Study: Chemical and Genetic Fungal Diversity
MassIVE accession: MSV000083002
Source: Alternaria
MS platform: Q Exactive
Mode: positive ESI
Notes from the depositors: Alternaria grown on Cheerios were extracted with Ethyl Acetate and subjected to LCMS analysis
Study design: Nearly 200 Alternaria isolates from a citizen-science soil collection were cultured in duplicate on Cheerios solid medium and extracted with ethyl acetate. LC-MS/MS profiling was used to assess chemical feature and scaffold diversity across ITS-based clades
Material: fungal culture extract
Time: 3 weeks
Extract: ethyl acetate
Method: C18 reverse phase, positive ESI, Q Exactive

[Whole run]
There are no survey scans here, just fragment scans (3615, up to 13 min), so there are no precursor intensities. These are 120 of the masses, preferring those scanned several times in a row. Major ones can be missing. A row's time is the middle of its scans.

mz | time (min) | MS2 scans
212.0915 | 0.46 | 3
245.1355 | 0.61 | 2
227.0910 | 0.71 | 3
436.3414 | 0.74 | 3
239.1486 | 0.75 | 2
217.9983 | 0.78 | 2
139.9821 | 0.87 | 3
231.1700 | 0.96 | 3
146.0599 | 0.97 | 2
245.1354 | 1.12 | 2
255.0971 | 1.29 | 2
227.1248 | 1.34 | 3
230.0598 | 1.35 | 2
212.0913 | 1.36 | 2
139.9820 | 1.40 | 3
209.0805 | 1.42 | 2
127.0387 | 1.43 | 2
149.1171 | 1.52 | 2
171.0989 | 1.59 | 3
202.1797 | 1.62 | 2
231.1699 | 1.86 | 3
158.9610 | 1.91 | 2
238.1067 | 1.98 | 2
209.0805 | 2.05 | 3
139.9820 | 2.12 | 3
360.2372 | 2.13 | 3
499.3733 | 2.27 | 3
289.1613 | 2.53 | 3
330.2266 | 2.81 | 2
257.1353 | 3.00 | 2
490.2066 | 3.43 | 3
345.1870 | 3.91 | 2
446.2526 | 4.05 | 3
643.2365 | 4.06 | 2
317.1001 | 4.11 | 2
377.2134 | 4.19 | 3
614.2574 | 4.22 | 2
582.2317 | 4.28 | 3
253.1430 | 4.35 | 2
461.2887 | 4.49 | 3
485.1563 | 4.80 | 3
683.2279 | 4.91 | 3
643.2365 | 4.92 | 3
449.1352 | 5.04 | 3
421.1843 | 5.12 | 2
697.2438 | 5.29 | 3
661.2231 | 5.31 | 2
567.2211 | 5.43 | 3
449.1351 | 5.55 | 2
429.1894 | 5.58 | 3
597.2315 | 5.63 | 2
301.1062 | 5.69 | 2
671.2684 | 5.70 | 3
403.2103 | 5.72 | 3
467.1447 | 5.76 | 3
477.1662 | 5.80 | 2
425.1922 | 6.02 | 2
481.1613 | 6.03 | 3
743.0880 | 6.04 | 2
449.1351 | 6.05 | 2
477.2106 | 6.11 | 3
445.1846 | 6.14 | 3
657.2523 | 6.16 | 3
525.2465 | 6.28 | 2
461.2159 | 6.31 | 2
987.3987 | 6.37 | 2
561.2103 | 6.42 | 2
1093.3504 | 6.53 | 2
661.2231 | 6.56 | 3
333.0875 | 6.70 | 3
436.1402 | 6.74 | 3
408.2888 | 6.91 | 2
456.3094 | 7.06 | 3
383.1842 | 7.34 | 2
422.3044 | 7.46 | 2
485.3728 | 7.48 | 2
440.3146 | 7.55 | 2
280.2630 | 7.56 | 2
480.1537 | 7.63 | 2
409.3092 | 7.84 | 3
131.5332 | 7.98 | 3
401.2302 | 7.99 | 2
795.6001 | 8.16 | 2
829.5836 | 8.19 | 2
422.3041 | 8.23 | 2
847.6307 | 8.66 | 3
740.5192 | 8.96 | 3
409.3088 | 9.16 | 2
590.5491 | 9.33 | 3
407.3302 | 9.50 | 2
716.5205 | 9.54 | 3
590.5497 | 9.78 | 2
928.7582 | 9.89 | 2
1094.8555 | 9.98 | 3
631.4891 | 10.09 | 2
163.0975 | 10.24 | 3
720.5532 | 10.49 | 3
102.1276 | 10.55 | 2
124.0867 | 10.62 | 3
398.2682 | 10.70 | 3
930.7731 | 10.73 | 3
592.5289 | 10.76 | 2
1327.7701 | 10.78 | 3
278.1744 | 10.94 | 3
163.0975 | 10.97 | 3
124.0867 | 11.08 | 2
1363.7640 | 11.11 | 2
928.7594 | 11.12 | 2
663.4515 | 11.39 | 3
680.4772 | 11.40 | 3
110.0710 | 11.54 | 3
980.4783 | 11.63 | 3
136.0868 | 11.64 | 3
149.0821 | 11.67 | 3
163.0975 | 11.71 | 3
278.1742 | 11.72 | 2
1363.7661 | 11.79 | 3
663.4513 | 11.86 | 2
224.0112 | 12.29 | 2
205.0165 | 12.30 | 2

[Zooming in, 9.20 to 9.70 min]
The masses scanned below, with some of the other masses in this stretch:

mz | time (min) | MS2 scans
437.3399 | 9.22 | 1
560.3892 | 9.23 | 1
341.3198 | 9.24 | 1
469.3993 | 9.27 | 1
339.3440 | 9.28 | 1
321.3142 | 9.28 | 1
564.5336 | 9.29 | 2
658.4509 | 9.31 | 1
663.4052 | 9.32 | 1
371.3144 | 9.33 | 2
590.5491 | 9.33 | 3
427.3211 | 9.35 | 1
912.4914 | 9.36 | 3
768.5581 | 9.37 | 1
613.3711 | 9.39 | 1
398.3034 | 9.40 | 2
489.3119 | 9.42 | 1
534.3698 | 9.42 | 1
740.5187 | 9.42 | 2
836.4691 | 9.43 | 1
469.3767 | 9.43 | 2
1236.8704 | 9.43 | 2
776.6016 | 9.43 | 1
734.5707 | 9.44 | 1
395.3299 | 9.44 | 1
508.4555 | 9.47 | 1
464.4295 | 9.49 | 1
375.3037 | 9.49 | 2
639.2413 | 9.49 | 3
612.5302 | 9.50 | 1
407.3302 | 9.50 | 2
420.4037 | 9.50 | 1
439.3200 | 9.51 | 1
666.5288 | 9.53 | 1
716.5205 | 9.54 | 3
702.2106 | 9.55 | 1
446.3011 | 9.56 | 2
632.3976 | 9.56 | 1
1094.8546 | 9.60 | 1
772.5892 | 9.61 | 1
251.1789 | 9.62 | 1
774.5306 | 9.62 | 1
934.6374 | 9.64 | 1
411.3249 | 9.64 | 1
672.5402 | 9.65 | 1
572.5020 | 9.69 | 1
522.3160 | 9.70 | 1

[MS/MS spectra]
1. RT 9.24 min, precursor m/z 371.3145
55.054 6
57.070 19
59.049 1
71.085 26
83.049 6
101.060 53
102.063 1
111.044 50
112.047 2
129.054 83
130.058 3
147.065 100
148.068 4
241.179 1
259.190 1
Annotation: Neutral formula C22H42O4 ([M+H]+); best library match Di(2-ethylhexyl) adipate, SMILES CCCCC(CC)COC(=O)CCCCC(=O)OCC(CC)CCCC. A positional isomer or stereoisomer could give the same spectrum.
Assigned peaks: 259.190: C14H27O4+ (*OC(=O)CCCCC(=O)OCC(CC)CCCC) | 241.179: C14H25O3+ (*C(=O)CCCCC(=O)OCC(CC)CCCC) | 147.065: C6H11O4+ | 129.054: C6H9O3+ | 111.044: C6H7O2+ | 101.060: C5H9O2+ | 83.049: C5H7O+ | 71.085: C5H11+ | 59.049: C3H7O+ | 57.070: C4H9+ (*CCCC) | 55.054: C4H7+

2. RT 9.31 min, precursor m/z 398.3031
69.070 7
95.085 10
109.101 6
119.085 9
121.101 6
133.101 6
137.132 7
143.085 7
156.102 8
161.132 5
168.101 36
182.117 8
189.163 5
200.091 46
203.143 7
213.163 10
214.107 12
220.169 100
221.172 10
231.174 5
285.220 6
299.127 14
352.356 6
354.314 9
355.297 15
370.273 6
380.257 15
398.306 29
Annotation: Precursor loses HNCO to 355.297. By mass alone: 161.132 C12H17+, 156.102 C8H14NO2+, 143.085 C11H11+, 137.132 C10H17+, 133.101 C10H13+, 121.101 C9H13+, 119.085 C9H11+, 109.101 C8H13+, 95.085 C7H11+, 69.070 C5H9+.

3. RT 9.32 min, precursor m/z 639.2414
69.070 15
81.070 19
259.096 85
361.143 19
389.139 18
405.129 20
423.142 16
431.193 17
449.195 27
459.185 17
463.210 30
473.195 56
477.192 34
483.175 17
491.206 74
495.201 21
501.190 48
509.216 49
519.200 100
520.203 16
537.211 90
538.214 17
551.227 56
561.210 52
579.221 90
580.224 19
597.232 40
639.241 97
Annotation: Level 2: C34H38O12 | [M+H]+ | CC(=O)OC1(C)C(=O)C2=COC3(C=C2C(=C2C(=O)C(C)(OC(C)=O)C(=O)C4=COC5(CCCC(C)O5)CC42)C1=O)CCCC(C)O3.
Assigned peaks: 639.241: C34H39O12+ precursor | 597.232: C32H37O11+ loss of C2H2O | 579.221: C32H35O10+ loss of C2H4O2 | 561.210: C32H33O9+ loss of C2H6O3 | 551.227: C31H35O9+ loss of C3H4O3 | 537.211: C30H33O9+ | 519.200: C30H31O8+ | 509.216: C29H33O8+ | 501.190: C30H29O7+ | 495.201: C28H31O8+ | 491.206: C29H31O7+ | 477.192: C28H29O7+ | 473.195: C29H29O6+ | 463.210: C28H31O6+ | 459.185: C21H31O11+ | 423.142: C24H23O7+ | 389.139: C24H21O5+ | 361.143: C23H21O4+ | 259.096: C15H15O4+ | 81.070: C6H9+ | 69.070: C5H9+

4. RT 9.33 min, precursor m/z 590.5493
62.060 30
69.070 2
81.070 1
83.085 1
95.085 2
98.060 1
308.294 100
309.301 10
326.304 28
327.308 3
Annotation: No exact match. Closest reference: Cer 36:2;O2 ([M+H-H2O]+ 546.5245), shifted by +44.0262 (+C2H4O). Ion formula C38H72NO3+. The link is tentative.
Assigned peaks: 326.304: C20H40NO2+ | 308.294: C20H38NO+ | 95.085: C7H11+ | 83.085: C6H11+ | 81.070: C6H9+

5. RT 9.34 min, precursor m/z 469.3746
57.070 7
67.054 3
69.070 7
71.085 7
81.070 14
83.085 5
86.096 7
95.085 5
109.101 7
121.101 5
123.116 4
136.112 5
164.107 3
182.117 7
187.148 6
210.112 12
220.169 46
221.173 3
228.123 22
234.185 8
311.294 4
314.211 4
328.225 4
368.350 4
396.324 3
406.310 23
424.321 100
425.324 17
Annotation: Ion C30H49N2O2+, likely [M+H]+ of C30H48N2O2; structure open. Confidence 0.74.
Assigned peaks: 424.321: C28H42NO2+ loss of C2H7N | 406.310: C28H40NO+ | 314.211: C20H28NO2+ | 234.185: C15H24NO+ | 220.169: C14H22NO+ | 187.148: C14H19+ | 182.117: C10H16NO2+ | 136.112: C9H14N+ | 123.116: C9H15+ | 121.101: C9H13+ | 109.101: C8H13+ | 95.085: C7H11+ | 86.096: C5H12N+ | 83.085: C6H11+ | 81.070: C6H9+ | 71.085: C5H11+ | 69.070: C5H9+ | 57.070: C4H9+

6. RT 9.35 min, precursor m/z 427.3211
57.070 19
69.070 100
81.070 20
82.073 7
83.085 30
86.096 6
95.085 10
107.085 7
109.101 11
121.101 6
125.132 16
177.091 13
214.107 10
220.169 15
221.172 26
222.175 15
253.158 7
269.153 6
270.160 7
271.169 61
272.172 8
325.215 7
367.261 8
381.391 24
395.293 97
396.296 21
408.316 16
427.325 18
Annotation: Ion C28H43O3+, likely [M+H]+ of C28H42O3; structure open. Confidence 0.93.
Assigned peaks: 395.293: C27H39O2+ loss of CH4O | 325.215: C22H29O2+ | 271.169: C18H23O2+ | 269.153: C18H21O2+ | 253.158: C18H21O+ | 177.091: C11H13O2+ | 125.132: C9H17+ | 121.101: C9H13+ | 109.101: C8H13+ | 107.085: C8H11+ | 95.085: C7H11+ | 83.085: C6H11+ | 81.070: C6H9+ | 69.070: C5H9+ | 57.070: C4H9+

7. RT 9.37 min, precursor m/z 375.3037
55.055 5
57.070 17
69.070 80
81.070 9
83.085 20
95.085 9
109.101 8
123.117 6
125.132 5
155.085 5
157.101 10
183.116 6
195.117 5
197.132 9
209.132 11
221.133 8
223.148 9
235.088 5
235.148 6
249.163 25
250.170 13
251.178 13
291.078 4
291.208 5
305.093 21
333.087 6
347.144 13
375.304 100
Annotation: Ion formula C28H39+; adduct and structure open. Confidence 1.00.
Assigned peaks: 375.304: C28H39+ precursor | 251.178: C19H23+ | 250.170: C19H22+• | 249.163: C19H21+ | 235.148: C18H19+ | 223.148: C17H19+ | 221.133: C17H17+ | 209.132: C16H17+ | 197.132: C15H17+ | 195.117: C15H15+ | 183.116: C14H15+ | 157.101: C12H13+ | 155.085: C12H11+ | 125.132: C9H17+ | 123.117: C9H15+ | 109.101: C8H13+ | 95.085: C7H11+ | 83.085: C6H11+ | 81.070: C6H9+ | 69.070: C5H9+ | 57.070: C4H9+ | 55.055: C4H7+

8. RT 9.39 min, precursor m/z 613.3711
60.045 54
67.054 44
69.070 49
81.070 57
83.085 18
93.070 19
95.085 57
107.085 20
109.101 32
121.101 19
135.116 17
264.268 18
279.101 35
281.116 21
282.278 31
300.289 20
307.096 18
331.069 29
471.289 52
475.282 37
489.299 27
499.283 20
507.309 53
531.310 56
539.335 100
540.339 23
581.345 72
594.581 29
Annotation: Ion C36H53O8+, likely [M+H]+ of C36H52O8; structure open. Confidence 0.79.
Chance of each structure for C36H52O8 [M+H]+: Nemadectin, CC1=CCC2CC(CC3(CC(O)C(C)C(C(C)=CC(C)C)O3)O2)OC(=O)C2C=C(C)C(O)C3OCC(=CC=CC(C)C1)C23O (0.49) | CC1=CCC2CC(CC3(O2)OC(C(C)=CC(C)C)C(C)CC3O)OC(=O)C2C=C(C)C(O)C3OCC(=CC=CC(C)C1)C23O (0.07) | CC1=CCC2CC(CC3(CC(O)C(C)C(C(C)=CC(C)C)O3)O2)OC(=O)C2C=C(C)C(O)C3COC(=CC=CC(C)C1)C23O (0.06) | other (0.38)
Assigned peaks: 581.345: C35H49O7+ loss of CH4O | 539.335: C33H47O6+ loss of C3H6O2 | 531.310: C34H43O5+ | 507.309: C32H43O5+ | 499.283: C33H39O4+ | 307.096: C19H15O4+ | 281.116: C18H17O3+ | 279.101: C18H15O3+ | 135.116: C10H15+ | 121.101: C9H13+ | 109.101: C8H13+ | 107.085: C8H11+ | 95.085: C7H11+ | 93.070: C7H9+ | 83.085: C6H11+ | 81.070: C6H9+ | 69.070: C5H9+ | 67.054: C5H7+

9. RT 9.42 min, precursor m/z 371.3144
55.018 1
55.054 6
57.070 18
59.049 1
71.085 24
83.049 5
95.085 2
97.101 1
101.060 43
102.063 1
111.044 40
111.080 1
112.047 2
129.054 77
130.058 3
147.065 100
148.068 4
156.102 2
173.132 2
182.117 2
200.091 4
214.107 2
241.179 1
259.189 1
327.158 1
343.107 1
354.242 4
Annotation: Di(2-ethylhexyl) adipate, C22H42O4, [M+H]+, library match (level 2). SMILES CCCCC(CC)COC(=O)CCCCC(=O)OCC(CC)CCCC.
Assigned peaks: 241.179: C14H25O3+ (*C(=O)CCCCC(=O)OCC(CC)CCCC) | 147.065: C6H11O4+ | 129.054: C6H9O3+ | 111.044: C6H7O2+ | 101.060: C5H9O2+ | 71.085: C5H11+ | 57.070: C4H9+ (*CCCC) | 55.054: C4H7+

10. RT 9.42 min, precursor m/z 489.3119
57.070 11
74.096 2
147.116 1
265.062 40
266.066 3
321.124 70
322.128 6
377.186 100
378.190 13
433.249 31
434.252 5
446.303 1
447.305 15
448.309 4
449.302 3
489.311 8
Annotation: Ion C29H46O4P+, likely [M+H]+ of C29H45O4P; structure open. Confidence 0.96.
Assigned peaks: 489.311: C29H46O4P+ precursor | 433.249: C25H38O4P+ loss of C4H8 | 377.186: C21H30O4P+ | 321.124: C17H22O4P+ | 265.062: C13H14O4P+ | 57.070: C4H9+

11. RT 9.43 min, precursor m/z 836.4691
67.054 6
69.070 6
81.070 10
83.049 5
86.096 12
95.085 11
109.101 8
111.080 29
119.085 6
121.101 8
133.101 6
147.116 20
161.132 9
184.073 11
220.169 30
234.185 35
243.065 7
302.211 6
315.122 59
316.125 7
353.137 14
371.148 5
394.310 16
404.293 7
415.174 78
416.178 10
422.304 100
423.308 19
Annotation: By mass alone: 161.132 C12H17+, 147.116 C11H15+, 133.101 C10H13+, 121.101 C9H13+, 119.085 C9H11+, 111.080 C7H11O+, 109.101 C8H13+, 95.085 C7H11+, 86.096 C5H12N+, 81.070 C6H9+, 69.070 C5H9+, 67.054 C5H7+.

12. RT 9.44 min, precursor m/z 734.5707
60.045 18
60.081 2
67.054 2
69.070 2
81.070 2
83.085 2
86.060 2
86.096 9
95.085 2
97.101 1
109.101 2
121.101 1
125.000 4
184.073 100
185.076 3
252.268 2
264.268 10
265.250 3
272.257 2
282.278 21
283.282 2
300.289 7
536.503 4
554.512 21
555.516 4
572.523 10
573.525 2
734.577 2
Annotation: phosphatidylcholine; PC 32:0; C40H80NO8P; [M+H]+. Only the total of carbons and double bonds is known.
Assigned peaks: 734.577: C40H81NO8P+ precursor | 572.523: C34H70NO5+ | 554.512: C34H68NO4+ | 536.503: C34H66NO3+ | 300.289: C18H38NO2+ | 282.278: C18H36NO+ | 264.268: C18H34N+ | 184.073: C5H15NO4P+ | 86.096: C5H12N+ | 60.045: C2H6NO+

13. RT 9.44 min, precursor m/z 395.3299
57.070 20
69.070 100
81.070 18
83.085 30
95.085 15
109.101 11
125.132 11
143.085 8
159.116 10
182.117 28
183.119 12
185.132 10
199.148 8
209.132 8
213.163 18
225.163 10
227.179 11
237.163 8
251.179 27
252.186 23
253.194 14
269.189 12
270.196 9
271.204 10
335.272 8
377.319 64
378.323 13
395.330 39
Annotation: Ion formula C28H43O+; adduct and structure open. Confidence 1.00. Likely class: Steroids and steroid derivatives.
Assigned peaks: 395.330: C28H43O+ precursor | 377.319: C28H41+ loss of H2O | 335.272: C25H35+ loss of C3H8O | 271.204: C19H27O+ | 269.189: C19H25O+ | 253.194: C19H25+ | 252.186: C19H24+• | 251.179: C19H23+ | 237.163: C18H21+ | 227.179: C17H23+ | 225.163: C17H21+ | 213.163: C16H21+ | 209.132: C16H17+ | 199.148: C15H19+ | 185.132: C14H17+ | 159.116: C12H15+ | 143.085: C11H11+ | 125.132: C9H17+ | 109.101: C8H13+ | 95.085: C7H11+ | 83.085: C6H11+ | 81.070: C6H9+ | 69.070: C5H9+ | 57.070: C4H9+

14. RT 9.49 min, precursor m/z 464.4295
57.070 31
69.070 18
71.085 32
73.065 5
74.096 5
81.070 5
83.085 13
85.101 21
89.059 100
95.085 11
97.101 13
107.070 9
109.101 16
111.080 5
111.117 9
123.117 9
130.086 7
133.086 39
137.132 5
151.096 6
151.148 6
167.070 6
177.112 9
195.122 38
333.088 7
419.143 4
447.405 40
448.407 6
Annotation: Ion C26H58NO5+, likely [M+NH4]+ of C26H54O5; structure open. Confidence 0.97.
Chance of each structure for C26H54O5 [M+NH4]+: 2-[2-[2-(2-octadecoxyethoxy)ethoxy]ethoxy]ethanol, CCCCCCCCCCCCCCCCCCOCCOCCOCCOCCO (0.46) | other (0.54)
Assigned peaks: 447.405: C26H55O5+ loss of NH3 | 195.122: C8H19O5+ | 151.148: C11H19+ | 151.096: C6H15O4+ | 137.132: C10H17+ | 123.117: C9H15+ | 111.117: C8H15+ | 111.080: C7H11O+ | 109.101: C8H13+ | 107.070: C4H11O3+ | 97.101: C7H13+ | 95.085: C7H11+ | 85.101: C6H13+ | 83.085: C6H11+ | 81.070: C6H9+ | 73.065: C4H9O+ | 71.085: C5H11+ | 69.070: C5H9+ | 57.070: C4H9+

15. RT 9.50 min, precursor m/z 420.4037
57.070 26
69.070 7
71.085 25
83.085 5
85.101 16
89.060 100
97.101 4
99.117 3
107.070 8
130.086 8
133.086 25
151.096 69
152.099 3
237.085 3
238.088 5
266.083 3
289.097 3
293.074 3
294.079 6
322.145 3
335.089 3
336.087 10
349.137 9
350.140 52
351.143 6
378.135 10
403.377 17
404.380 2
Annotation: Ion C24H54NO4+, likely [M+NH4]+ of C24H50O4; structure open. Confidence 0.95.
Chance of each structure for C24H50O4 [M+NH4]+: 2-[2-(2-octadecoxyethoxy)ethoxy]ethanol, CCCCCCCCCCCCCCCCCCOCCOCCOCCO (0.46) | CC(C)CCCCCCCCCCCCCCCOCCOCCOCCO (in silico) (0.06) | other (0.48)
Assigned peaks: 403.377: C24H51O4+ loss of NH3 | 151.096: C6H15O4+ | 107.070: C4H11O3+ | 97.101: C7H13+ | 85.101: C6H13+ | 83.085: C6H11+ | 71.085: C5H11+ | 69.070: C5H9+ | 57.070: C4H9+

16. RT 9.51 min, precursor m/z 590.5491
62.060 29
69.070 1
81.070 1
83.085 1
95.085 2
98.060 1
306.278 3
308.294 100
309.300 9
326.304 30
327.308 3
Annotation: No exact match. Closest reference: Cer 36:2;O2 ([M+H-H2O]+ 546.5245), shifted by +44.0262 (+C2H4O). That gives C38H72NO3+. The link is tentative.
Assigned peaks: 326.304: C20H40NO2+ | 308.294: C20H38NO+ | 95.085: C7H11+ | 83.085: C6H11+ | 81.070: C6H9+

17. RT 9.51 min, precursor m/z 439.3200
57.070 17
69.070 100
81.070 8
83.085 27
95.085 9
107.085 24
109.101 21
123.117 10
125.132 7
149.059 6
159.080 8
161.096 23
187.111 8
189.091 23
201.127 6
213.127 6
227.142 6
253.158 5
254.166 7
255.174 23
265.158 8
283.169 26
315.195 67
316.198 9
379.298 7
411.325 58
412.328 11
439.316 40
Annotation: Tentative composition C29H43O3+. Confidence 0.79.
Assigned peaks: 439.316: C29H43O3+ precursor | 411.325: C28H43O2+ loss of CO | 379.298: C27H39O+ loss of C2H4O2 | 315.195: C20H27O3+ | 283.169: C19H23O2+ | 265.158: C19H21O+ | 255.174: C18H23O+ | 253.158: C18H21O+ | 227.142: C16H19O+ | 213.127: C15H17O+ | 201.127: C14H17O+ | 189.091: C12H13O2+ | 187.111: C13H15O+ | 161.096: C11H13O+ | 159.080: C11H11O+ | 149.059: C9H9O2+ | 125.132: C9H17+ | 123.117: C9H15+ | 109.101: C8H13+ | 107.085: C8H11+ | 95.085: C7H11+ | 83.085: C6H11+ | 81.070: C6H9+ | 69.070: C5H9+ | 57.070: C4H9+

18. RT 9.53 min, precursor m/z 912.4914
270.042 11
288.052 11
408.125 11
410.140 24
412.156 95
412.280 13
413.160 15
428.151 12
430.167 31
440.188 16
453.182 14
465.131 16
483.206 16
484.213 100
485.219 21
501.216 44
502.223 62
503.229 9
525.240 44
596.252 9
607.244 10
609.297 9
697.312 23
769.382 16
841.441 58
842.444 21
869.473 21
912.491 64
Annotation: Unassigned.

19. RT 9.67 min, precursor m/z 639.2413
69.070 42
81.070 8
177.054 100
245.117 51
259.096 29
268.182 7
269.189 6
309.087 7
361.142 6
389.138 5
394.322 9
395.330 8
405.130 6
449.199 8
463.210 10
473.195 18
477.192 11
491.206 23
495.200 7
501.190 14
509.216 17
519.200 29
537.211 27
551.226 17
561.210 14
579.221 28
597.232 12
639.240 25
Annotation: [M+H]+ of C34H38O12; best candidate, uncertain: CC(=O)OC1(C)C(=O)C2=COC3(C=C2C(=C2C(=O)C(C)(OC(C)=O)C(=O)C4=COC5(CCCC(C)O5)CC42)C1=O)CCCC(C)O3. Confidence 0.56.
Chance of each structure for C34H38O12 [M+H]+: CC(=O)OC1(C)C(=O)C2=COC3(C=C2C(=C2C(=O)C(C)(OC(C)=O)C(=O)C4=COC5(CCCC(C)O5)CC42)C1=O)CCCC(C)O3 (0.56) | Cochliodone H, CC(=O)OC1(C)C(=O)C2=COC(CCCC(C)O)=CC2=C(C2=C3CC4(CCCC(C)O4)OC=C3C(=O)C(C)(OC(C)=O)C2=O)C1=O (0.03) | other (0.41)
Assigned peaks: 639.240: C34H39O12+ precursor | 597.232: C32H37O11+ loss of C2H2O | 579.221: C32H35O10+ loss of C2H4O2 | 561.210: C32H33O9+ loss of C2H6O3 | 551.226: C31H35O9+ loss of C3H4O3 | 537.211: C30H33O9+ | 519.200: C30H31O8+ | 509.216: C29H33O8+ | 501.190: C30H29O7+ | 495.200: C28H31O8+ | 491.206: C29H31O7+ | 477.192: C28H29O7+ | 473.195: C29H29O6+ | 463.210: C28H31O6+ | 389.138: C24H21O5+ | 361.142: C23H21O4+ | 269.189: C19H25O+ | 259.096: C15H15O4+ | 245.117: C15H17O3+ | 177.054: C10H9O3+ | 81.070: C6H9+ | 69.070: C5H9+

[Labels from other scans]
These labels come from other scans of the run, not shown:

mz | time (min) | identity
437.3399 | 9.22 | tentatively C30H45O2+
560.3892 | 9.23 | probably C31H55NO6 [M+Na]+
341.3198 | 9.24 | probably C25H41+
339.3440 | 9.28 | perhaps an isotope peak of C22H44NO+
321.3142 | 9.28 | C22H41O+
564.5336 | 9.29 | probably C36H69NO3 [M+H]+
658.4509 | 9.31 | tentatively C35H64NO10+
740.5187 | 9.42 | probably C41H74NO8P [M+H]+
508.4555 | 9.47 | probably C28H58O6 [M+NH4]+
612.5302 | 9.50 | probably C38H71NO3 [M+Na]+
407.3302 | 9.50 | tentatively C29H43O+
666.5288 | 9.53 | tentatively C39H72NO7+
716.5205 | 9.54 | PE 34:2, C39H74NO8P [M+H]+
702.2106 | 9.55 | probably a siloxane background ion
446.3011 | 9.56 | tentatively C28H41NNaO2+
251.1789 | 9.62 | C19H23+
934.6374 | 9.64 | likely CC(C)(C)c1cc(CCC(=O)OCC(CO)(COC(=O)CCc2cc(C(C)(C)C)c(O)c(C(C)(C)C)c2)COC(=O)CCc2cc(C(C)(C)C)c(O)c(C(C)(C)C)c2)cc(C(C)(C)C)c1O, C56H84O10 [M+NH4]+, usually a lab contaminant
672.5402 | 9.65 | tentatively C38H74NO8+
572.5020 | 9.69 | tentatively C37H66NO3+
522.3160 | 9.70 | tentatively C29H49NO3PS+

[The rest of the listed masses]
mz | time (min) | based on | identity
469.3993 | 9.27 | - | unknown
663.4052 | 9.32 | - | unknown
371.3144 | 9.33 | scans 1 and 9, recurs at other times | putatively Di(2-ethylhexyl) adipate, C22H42O4 [M+H]+, usually a lab contaminant (perhaps background, or a peak's tail)
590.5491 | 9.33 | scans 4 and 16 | C38H72NO3+
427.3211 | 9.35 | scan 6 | probably C28H42O3 [M+H]+
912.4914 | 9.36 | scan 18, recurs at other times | unknown (perhaps background, or a peak's tail)
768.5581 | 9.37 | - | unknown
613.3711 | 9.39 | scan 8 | probably C36H52O8 [M+H]+
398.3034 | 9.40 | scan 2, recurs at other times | unknown (perhaps background, or a peak's tail)
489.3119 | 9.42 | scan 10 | probably C29H45O4P [M+H]+
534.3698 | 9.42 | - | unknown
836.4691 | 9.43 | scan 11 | unknown
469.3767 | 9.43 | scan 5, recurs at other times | probably C30H48N2O2 [M+H]+ (perhaps background, or a peak's tail)
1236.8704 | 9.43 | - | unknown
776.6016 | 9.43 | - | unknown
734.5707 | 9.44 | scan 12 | PC 32:0, C40H80NO8P [M+H]+
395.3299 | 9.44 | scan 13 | C28H43O+
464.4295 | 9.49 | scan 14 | probably C26H54O5 [M+NH4]+
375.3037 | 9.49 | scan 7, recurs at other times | C28H39+ (perhaps background, or a peak's tail)
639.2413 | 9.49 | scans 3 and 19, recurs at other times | putatively CC(=O)OC1(C)C(=O)C2=COC3(C=C2C(=C2C(=O)C(C)(OC(C)=O)C(=O)C4=COC5(CCCC(C)O5)CC42)C1=O)CCCC(C)O3, C34H38O12 [M+H]+ (perhaps background, or a peak's tail)
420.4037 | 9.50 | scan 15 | probably C24H50O4 [M+NH4]+
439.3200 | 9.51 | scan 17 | tentatively C29H43O3+
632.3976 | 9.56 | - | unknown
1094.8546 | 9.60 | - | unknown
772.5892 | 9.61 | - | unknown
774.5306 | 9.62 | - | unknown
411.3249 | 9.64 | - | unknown